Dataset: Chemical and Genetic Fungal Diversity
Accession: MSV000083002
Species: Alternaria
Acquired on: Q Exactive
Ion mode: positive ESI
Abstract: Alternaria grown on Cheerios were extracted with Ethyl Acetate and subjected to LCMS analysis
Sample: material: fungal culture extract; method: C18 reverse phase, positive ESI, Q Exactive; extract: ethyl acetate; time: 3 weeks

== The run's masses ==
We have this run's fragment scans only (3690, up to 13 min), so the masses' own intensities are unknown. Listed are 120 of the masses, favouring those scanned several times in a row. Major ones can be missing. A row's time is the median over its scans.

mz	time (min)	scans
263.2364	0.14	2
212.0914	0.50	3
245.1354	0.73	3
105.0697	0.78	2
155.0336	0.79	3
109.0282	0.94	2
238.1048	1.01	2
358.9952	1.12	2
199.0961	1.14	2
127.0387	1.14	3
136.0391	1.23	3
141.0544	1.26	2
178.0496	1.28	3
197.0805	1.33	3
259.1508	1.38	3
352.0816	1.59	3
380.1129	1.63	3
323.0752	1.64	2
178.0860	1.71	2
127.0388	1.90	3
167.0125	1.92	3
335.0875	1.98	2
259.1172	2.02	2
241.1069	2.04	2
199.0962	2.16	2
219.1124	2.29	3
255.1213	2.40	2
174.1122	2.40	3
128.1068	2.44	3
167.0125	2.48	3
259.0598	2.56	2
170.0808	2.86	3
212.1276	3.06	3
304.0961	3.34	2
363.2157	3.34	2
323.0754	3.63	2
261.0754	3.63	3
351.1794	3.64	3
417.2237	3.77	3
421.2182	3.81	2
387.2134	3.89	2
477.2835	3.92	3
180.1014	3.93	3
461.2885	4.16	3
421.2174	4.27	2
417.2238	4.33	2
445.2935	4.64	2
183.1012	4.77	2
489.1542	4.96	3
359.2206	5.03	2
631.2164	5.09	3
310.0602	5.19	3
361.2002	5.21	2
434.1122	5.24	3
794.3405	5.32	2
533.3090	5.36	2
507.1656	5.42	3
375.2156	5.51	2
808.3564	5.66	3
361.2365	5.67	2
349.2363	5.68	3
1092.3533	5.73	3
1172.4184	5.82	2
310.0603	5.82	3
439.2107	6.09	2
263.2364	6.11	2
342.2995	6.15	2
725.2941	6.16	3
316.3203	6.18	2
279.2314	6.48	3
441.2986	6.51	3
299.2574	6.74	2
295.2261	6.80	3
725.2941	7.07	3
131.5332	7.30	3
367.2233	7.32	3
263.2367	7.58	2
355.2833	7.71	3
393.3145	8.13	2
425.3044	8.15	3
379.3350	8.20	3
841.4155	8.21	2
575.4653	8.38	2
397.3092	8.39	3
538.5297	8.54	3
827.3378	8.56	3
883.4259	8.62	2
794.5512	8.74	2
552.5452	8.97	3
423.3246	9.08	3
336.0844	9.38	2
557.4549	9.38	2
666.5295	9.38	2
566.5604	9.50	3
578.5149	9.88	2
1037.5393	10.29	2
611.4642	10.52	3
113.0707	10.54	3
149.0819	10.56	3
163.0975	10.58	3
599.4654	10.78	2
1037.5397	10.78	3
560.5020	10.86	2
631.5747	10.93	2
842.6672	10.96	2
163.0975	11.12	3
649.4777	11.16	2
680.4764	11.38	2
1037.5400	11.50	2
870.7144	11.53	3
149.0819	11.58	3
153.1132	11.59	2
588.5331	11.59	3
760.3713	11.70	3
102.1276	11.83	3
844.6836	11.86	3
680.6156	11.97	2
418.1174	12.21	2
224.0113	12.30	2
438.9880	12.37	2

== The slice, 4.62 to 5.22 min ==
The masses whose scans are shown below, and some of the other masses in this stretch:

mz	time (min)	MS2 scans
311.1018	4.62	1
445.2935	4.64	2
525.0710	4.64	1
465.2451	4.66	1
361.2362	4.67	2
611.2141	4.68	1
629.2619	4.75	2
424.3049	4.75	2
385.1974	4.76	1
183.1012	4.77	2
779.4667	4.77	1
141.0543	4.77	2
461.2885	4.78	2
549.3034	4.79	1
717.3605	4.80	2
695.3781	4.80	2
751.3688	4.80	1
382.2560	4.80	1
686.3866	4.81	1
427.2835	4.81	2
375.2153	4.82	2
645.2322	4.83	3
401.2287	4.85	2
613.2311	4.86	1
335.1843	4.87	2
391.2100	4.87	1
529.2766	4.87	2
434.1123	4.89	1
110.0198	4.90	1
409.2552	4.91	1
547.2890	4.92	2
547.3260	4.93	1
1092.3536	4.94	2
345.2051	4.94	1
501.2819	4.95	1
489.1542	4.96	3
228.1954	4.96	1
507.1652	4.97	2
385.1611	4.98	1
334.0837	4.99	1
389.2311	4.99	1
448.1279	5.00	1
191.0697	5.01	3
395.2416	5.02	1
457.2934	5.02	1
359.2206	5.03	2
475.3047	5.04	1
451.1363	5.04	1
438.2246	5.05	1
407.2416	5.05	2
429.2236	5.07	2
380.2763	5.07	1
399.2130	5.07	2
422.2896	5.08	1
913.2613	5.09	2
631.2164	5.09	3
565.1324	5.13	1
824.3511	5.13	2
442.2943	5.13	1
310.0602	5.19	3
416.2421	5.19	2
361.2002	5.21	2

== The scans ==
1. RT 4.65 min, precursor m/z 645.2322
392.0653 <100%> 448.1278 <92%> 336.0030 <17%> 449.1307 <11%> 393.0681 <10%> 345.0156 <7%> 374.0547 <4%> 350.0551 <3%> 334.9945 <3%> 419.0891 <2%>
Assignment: Ion formula probably C33H39O13+. The selected precursor is its M+2 isotope peak.

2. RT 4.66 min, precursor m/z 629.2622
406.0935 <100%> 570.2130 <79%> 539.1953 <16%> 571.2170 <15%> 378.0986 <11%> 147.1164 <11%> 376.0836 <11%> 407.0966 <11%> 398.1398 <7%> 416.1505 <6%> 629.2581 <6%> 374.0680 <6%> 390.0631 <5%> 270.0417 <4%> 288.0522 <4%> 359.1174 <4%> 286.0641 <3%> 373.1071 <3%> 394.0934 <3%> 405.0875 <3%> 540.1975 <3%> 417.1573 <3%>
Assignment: By mass alone: 147.1164 C11H15+. Tentative formulas, best first: C31H41N4O8S+ 0.15. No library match.

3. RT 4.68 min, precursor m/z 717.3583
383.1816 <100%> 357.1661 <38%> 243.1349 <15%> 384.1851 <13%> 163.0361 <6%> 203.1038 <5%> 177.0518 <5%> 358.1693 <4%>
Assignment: Tentative formulas, best first: C40H54NaO10+ 0.41. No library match.

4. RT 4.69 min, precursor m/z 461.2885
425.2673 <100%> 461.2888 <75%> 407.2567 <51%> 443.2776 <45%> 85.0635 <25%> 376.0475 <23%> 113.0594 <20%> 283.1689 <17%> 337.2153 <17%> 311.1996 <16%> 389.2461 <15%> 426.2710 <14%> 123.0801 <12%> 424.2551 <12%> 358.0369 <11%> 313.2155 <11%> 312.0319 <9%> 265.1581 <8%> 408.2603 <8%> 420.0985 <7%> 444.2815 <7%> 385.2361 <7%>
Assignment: Ion C27H41O6+, likely [M+H]+ of C27H40O6; structure open. (p = 0.75).
Assigned peaks:
  m/z 461.2888 precursor
  m/z 443.2776 C27H39O5+ (loss of H2O)
  m/z 425.2673 C27H37O4+ (loss of 2 H2O)
  m/z 407.2567 C27H35O3+ (loss of 3 H2O)
  m/z 389.2461 C27H33O2+
  m/z 385.2361 C24H33O4+ (loss of C3H8O2)
  m/z 313.2155 C21H29O2+
  m/z 311.1996 C21H27O2+
  m/z 283.1689 C19H23O2+
  m/z 123.0801 C8H11O+
  m/z 113.0594 C6H9O2+

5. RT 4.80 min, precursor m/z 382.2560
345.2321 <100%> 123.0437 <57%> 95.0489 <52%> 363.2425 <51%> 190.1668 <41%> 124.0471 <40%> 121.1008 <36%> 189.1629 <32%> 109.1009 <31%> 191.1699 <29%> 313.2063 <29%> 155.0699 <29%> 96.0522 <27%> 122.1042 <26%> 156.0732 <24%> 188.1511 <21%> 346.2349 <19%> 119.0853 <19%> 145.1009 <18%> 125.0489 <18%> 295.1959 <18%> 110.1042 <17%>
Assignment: By mass alone: 155.0699 C8H11O3+, 145.1009 C11H13+, 123.0437 C7H7O2+, 119.0853 C9H11+, 109.1009 C8H13+, 95.0489 C6H7O+. No formula scored well. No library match.

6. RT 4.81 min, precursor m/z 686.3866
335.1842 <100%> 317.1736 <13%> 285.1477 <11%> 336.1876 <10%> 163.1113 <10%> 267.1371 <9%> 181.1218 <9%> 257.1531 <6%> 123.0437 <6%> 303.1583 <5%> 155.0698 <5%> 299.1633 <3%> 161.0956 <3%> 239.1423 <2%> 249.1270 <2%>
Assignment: Ion C38H56NO10+, likely [2M+NH4]+ of C19H26O5; structure open. This ion alone may not settle the call. (p = 0.79).
Assigned peaks:
  m/z 335.1842 C19H27O5+
  m/z 317.1736 C19H25O4+
  m/z 303.1583 C18H23O4+
  m/z 285.1477 C18H21O3+
  m/z 267.1371 C18H19O2+
  m/z 257.1531 C17H21O2+
  m/z 181.1218 C11H17O2+
  m/z 163.1113 C11H15O+
  m/z 155.0698 C8H11O3+
  m/z 123.0437 C7H7O2+

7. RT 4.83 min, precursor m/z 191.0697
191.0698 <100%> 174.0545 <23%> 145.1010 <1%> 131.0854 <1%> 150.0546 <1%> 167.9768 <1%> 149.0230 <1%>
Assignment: Composition C11H11O3+; not identified further. This scan alone may not settle the call.

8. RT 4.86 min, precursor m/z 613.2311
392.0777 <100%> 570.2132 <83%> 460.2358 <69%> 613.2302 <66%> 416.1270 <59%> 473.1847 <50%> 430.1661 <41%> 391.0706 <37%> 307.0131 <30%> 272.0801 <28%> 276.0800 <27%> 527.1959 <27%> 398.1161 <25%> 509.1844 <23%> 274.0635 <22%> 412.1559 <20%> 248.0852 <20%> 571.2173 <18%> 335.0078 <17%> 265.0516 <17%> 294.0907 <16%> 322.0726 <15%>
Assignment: Tentative formulas, best first: C30H37N4O8S+ 0.15. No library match.

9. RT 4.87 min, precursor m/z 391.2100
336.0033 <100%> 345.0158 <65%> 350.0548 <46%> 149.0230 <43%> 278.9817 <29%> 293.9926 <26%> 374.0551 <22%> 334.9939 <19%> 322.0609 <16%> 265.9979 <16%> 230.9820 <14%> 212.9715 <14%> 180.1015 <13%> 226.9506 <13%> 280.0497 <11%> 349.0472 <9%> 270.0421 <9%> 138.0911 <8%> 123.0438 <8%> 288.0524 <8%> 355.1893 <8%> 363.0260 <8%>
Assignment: Likely metal adduct ion. (p = 0.53)

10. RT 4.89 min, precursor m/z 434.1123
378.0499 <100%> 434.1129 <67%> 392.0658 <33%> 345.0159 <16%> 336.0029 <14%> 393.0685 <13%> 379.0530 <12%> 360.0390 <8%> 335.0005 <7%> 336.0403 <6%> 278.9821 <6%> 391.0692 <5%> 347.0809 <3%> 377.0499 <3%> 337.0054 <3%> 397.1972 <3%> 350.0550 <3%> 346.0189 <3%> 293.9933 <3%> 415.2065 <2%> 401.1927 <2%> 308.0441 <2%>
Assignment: Neutral losses: C3H6 to 392.0658, C4H8 to 378.0499. No formula scored well. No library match.

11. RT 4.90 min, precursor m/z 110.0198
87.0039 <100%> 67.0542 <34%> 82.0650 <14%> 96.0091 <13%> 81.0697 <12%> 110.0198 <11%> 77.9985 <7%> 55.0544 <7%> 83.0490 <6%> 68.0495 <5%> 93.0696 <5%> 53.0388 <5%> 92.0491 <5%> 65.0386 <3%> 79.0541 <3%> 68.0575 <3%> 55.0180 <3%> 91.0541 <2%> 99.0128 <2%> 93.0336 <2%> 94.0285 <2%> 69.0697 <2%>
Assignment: No formula scored well. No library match.

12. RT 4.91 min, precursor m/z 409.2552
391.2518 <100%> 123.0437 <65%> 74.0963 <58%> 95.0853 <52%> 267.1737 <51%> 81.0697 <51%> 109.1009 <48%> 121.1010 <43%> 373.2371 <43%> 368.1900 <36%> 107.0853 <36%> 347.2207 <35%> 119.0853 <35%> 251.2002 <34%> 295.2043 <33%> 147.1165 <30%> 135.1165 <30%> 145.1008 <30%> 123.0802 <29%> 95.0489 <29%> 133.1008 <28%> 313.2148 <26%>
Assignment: Ion C21H38NaO6+, likely [M+Na]+ of C21H38O6; structure open. This ion alone may not settle the call. (p = 0.75).
Assigned peaks:
  m/z 313.2148 C21H29O2+
  m/z 267.1737 C19H23O+
  m/z 251.2002 C16H27O2+
  m/z 147.1165 C11H15+
  m/z 145.1008 C11H13+
  m/z 135.1165 C10H15+
  m/z 133.1008 C10H13+
  m/z 123.0802 C8H11O+
  m/z 123.0437 C7H7O2+
  m/z 119.0853 C9H11+
  m/z 109.1009 C8H13+
  m/z 107.0853 C8H11+
  m/z 95.0853 C7H11+
  m/z 95.0489 C6H7O+
  m/z 81.0697 C6H9+

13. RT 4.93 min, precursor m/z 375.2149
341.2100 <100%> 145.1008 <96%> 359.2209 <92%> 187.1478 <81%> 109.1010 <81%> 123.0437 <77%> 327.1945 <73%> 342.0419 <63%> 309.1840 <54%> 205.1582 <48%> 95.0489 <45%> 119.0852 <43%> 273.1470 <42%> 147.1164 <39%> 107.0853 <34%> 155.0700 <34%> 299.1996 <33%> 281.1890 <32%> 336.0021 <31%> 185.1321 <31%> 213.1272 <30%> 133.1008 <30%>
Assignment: Ion C22H31O5+, likely [M+H]+ of C22H30O5; structure open. (p = 0.81).
Assigned peaks:
  m/z 327.1945 C21H27O3+ (loss of CH4O2)
  m/z 309.1840 C21H25O2+
  m/z 299.1996 C20H27O2+ (loss of C2H4O3)
  m/z 281.1890 C20H25O+ (loss of C2H6O4)
  m/z 213.1272 C15H17O+
  m/z 205.1582 C14H21O+
  m/z 187.1478 C14H19+
  m/z 185.1321 C14H17+
  m/z 155.0700 C8H11O3+
  m/z 147.1164 C11H15+
  m/z 145.1008 C11H13+
  m/z 133.1008 C10H13+
  m/z 123.0437 C7H7O2+
  m/z 119.0852 C9H11+
  m/z 109.1010 C8H13+
  m/z 107.0853 C8H11+
  m/z 95.0489 C6H7O+

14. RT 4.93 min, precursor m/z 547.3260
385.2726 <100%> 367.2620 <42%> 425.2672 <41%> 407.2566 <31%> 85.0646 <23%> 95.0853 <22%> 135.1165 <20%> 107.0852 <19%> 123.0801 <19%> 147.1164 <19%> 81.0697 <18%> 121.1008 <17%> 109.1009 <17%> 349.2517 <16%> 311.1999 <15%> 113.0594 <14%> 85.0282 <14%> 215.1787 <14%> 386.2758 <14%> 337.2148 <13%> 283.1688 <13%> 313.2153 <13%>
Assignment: Ion C31H47O8+, likely [M+H]+ of C31H46O8; structure open. This scan alone may not settle the call. (p = 0.79).
Assigned peaks:
  m/z 425.2672 C27H37O4+
  m/z 385.2726 C25H37O3+
  m/z 367.2620 C25H35O2+
  m/z 349.2517 C25H33O+
  m/z 337.2148 C23H29O2+
  m/z 313.2153 C21H29O2+
  m/z 311.1999 C21H27O2+
  m/z 283.1688 C19H23O2+
  m/z 215.1787 C16H23+
  m/z 147.1164 C11H15+
  m/z 135.1165 C10H15+
  m/z 123.0801 C8H11O+
  m/z 113.0594 C6H9O2+
  m/z 109.1009 C8H13+
  m/z 107.0852 C8H11+
  m/z 95.0853 C7H11+
  m/z 85.0646 C5H9O+
  m/z 85.0282 C4H5O2+
  m/z 81.0697 C6H9+

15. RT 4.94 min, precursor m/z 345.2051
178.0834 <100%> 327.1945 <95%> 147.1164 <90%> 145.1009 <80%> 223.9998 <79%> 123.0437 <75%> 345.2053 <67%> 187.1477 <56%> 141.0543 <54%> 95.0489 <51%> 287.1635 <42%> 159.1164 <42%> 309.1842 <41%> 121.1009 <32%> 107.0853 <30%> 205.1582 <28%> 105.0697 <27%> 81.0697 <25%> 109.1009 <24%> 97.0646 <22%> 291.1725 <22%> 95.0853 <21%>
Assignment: Composition C21H29O4+; not identified further. (p = 1.00).
Assigned peaks:
  m/z 345.2053 precursor
  m/z 327.1945 C21H27O3+ (loss of H2O)
  m/z 309.1842 C21H25O2+ (loss of 2 H2O)
  m/z 287.1635 C18H23O3+ (loss of C3H6O)
  m/z 205.1582 C14H21O+
  m/z 187.1477 C14H19+
  m/z 159.1164 C12H15+
  m/z 147.1164 C11H15+
  m/z 145.1009 C11H13+
  m/z 141.0543 C7H9O3+
  m/z 123.0437 C7H7O2+
  m/z 109.1009 C8H13+
  m/z 107.0853 C8H11+
  m/z 105.0697 C8H9+
  m/z 97.0646 C6H9O+
  m/z 95.0853 C7H11+
  m/z 95.0489 C6H7O+
  m/z 81.0697 C6H9+

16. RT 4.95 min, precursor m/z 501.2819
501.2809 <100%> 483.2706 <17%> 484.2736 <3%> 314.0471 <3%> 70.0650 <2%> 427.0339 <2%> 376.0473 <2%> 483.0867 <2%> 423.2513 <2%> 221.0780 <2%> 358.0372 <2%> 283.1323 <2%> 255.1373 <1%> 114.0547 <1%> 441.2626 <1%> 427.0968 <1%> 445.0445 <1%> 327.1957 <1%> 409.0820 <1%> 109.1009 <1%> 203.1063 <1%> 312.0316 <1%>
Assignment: Neutral losses: H2O to 483.2706. By mass alone: 114.0547 C5H8NO2+, 109.1009 C8H13+, 70.0650 C4H8N+. Possible markers: 70.0650 (proline immonium). No formula scored well. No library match.

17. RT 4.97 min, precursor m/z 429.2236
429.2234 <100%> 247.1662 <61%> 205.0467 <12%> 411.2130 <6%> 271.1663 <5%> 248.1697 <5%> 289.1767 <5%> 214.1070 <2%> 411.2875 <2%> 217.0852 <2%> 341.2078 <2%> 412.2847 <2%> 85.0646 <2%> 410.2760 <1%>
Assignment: Ion C23H34NaO6+, likely [M+Na]+ of C23H34O6; structure open. (p = 0.71).
Assigned peaks:
  m/z 429.2234 precursor
  m/z 411.2130 C23H32NaO5+ (loss of H2O)
  m/z 289.1767 C16H26NaO3+
  m/z 271.1663 C16H24NaO2+
  m/z 247.1662 C14H24NaO2+
  m/z 205.0467 C9H10NaO4+

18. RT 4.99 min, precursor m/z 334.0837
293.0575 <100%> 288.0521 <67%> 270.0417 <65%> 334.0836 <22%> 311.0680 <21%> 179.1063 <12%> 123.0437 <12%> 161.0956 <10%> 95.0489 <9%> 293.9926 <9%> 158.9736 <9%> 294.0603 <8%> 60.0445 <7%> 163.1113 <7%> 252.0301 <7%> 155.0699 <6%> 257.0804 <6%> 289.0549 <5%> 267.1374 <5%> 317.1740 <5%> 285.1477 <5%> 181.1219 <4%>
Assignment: By mass alone: 163.1113 C11H15O+, 155.0699 C8H11O3+, 123.0437 C7H7O2+, 95.0489 C6H7O+, 60.0445 C2H6NO+. No formula scored well. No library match.

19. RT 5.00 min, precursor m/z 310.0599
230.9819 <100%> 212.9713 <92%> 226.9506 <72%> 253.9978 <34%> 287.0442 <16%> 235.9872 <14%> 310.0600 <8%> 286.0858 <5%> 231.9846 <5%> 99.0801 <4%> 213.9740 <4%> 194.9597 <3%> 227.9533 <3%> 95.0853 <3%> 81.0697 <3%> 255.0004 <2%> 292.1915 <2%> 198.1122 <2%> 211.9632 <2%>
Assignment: Likely inorganic or metal-containing ion. (p = 0.80)

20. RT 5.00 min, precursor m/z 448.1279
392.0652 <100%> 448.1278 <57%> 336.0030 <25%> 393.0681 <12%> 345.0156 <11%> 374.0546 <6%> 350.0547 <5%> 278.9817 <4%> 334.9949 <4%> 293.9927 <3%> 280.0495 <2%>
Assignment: Likely metal adduct ion. (p = 0.50)

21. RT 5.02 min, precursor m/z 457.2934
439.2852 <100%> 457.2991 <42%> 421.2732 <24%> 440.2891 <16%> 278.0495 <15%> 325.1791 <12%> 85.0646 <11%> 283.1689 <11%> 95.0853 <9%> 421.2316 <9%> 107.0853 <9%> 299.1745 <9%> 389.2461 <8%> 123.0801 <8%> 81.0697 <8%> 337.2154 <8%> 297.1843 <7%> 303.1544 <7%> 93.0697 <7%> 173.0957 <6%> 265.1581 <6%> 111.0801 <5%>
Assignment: Composition C28H41O5+; not identified further.

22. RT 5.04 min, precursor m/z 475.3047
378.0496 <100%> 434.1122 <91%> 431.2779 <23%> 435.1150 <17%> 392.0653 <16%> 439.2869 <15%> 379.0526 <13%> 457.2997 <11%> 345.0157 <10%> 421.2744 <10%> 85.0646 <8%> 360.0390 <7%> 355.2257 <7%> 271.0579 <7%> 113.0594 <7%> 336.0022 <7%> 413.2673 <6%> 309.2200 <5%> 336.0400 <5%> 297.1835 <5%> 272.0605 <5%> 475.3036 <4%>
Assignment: Composition C28H43O6+; not identified further. This scan alone may not settle the call. Much of the strong signal is not assigned to this ion.

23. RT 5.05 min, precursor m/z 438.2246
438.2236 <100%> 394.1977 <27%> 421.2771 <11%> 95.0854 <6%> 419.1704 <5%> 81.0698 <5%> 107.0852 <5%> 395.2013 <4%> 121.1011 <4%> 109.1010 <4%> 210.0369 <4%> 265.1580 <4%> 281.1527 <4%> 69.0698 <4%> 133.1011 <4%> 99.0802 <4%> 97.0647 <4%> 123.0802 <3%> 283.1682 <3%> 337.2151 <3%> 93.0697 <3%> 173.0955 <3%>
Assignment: Ion C24H33NNaO5+, likely [M+Na]+ of C24H33NO5; structure open. This scan alone may not settle the call. (p = 0.86).
Assigned peaks:
  m/z 438.2236 precursor
  m/z 394.1977 C22H29NNaO4+ (loss of C2H4O)
  m/z 337.2151 C23H29O2+
  m/z 283.1682 C19H23O2+
  m/z 281.1527 C19H21O2+
  m/z 265.1580 C19H21O+
  m/z 210.0369 C7H9NNaO5+
  m/z 173.0955 C12H13O+
  m/z 133.1011 C10H13+
  m/z 123.0802 C8H11O+
  m/z 109.1010 C8H13+
  m/z 107.0852 C8H11+
  m/z 99.0802 C6H11O+
  m/z 97.0647 C6H9O+
  m/z 95.0854 C7H11+
  m/z 93.0697 C7H9+
  m/z 81.0698 C6H9+
  m/z 69.0698 C5H9+

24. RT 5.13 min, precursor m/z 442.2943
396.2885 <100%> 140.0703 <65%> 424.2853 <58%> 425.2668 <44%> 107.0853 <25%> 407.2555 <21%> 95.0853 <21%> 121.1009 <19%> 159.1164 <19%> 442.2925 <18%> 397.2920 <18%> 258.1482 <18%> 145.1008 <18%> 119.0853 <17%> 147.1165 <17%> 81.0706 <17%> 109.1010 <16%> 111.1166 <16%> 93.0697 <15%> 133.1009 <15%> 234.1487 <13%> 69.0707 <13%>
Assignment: Ion C27H40NO4+, likely [M+H]+ of C27H39NO4; structure open. (p = 0.83).
Assigned peaks:
  m/z 442.2925 precursor
  m/z 425.2668 C27H37O4+ (loss of NH3)
  m/z 396.2885 C26H38NO2+ (loss of CH2O2)
  m/z 258.1482 C16H20NO2+
  m/z 234.1487 C14H20NO2+
  m/z 159.1164 C12H15+
  m/z 147.1165 C11H15+
  m/z 145.1008 C11H13+
  m/z 140.0703 C7H10NO2+
  m/z 133.1009 C10H13+
  m/z 119.0853 C9H11+
  m/z 111.1166 C8H15+
  m/z 109.1010 C8H13+
  m/z 107.0853 C8H11+
  m/z 95.0853 C7H11+
  m/z 93.0697 C7H9+
  m/z 81.0706 C6H9+
  m/z 69.0707 C5H9+
Chance of each structure for C27H39NO4 [M+H]+:
  CCCN1C(=O)C2C3CC4C5(C)CCCC(C)(C(=O)O)C5CCC4(C=C3C(C)C)C2C1=O (in silico): 10%
  other: 90%

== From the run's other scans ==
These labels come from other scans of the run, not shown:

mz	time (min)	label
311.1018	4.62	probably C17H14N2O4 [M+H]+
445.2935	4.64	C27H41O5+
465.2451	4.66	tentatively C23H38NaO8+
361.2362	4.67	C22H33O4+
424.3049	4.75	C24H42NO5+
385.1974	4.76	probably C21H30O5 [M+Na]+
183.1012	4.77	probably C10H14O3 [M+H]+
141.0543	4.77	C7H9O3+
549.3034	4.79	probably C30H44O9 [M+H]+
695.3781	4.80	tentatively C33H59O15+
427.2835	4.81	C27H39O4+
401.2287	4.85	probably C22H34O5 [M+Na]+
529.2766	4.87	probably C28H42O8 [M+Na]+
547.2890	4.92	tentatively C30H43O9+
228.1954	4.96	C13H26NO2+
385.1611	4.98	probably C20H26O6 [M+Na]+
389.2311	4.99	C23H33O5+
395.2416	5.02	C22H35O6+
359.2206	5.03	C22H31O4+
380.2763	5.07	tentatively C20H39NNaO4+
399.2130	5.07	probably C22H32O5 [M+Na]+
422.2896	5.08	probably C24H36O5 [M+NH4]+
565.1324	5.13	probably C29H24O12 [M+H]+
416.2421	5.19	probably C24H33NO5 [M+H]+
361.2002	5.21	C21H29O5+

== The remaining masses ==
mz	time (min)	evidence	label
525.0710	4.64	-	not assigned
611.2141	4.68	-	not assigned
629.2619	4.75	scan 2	not assigned
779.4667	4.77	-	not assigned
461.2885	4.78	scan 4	probably C27H40O6 [M+H]+
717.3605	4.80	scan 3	not assigned
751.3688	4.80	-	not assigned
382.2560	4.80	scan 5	not assigned
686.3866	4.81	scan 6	probably C19H26O5 [2M+NH4]+
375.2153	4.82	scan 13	probably C22H30O5 [M+H]+
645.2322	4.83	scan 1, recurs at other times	perhaps an isotope peak of C33H39O13+ (perhaps background, or a peak's tail)
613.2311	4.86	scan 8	not assigned
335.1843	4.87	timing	probably [M+H]+ of the molecule that gives 686.3866 (C19H26O5)
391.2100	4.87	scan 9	probably a metal adduct ion
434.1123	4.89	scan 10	not assigned
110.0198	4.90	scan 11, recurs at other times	not assigned (perhaps background, or a peak's tail)
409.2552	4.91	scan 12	probably C21H38O6 [M+Na]+
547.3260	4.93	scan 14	probably C31H46O8 [M+H]+
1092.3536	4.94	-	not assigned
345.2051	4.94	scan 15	C21H29O4+
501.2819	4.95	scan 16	not assigned
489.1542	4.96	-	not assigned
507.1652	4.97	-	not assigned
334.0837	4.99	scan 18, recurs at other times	not assigned (perhaps background, or a peak's tail)
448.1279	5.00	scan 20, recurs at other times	probably a metal adduct ion (perhaps background, or a peak's tail)
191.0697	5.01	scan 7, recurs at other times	probably C11H11O3+ (perhaps background, or a peak's tail)
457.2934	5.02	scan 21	probably C28H41O5+
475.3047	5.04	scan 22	probably C28H43O6+ (the spectrum may be mixed)
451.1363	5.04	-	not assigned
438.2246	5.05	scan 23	probably C24H33NO5 [M+Na]+
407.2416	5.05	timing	probably [M+H]+ of the molecule that gives 429.2236 (C23H34O6)
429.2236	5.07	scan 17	probably C23H34O6 [M+Na]+
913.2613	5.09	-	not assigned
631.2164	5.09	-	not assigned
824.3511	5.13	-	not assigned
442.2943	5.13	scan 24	probably C27H39NO4 [M+H]+
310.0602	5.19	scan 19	probably an inorganic or metal-containing ion

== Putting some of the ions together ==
- At 4.81 min, 2 masses probably come from one molecule, C19H26O5: 686.3866 [2M+NH4]+ and 335.1843 [M+H]+.
- At 5.07 min, 2 masses probably come from one molecule, C23H34O6: 429.2236 [M+Na]+ and 407.2416 [M+H]+.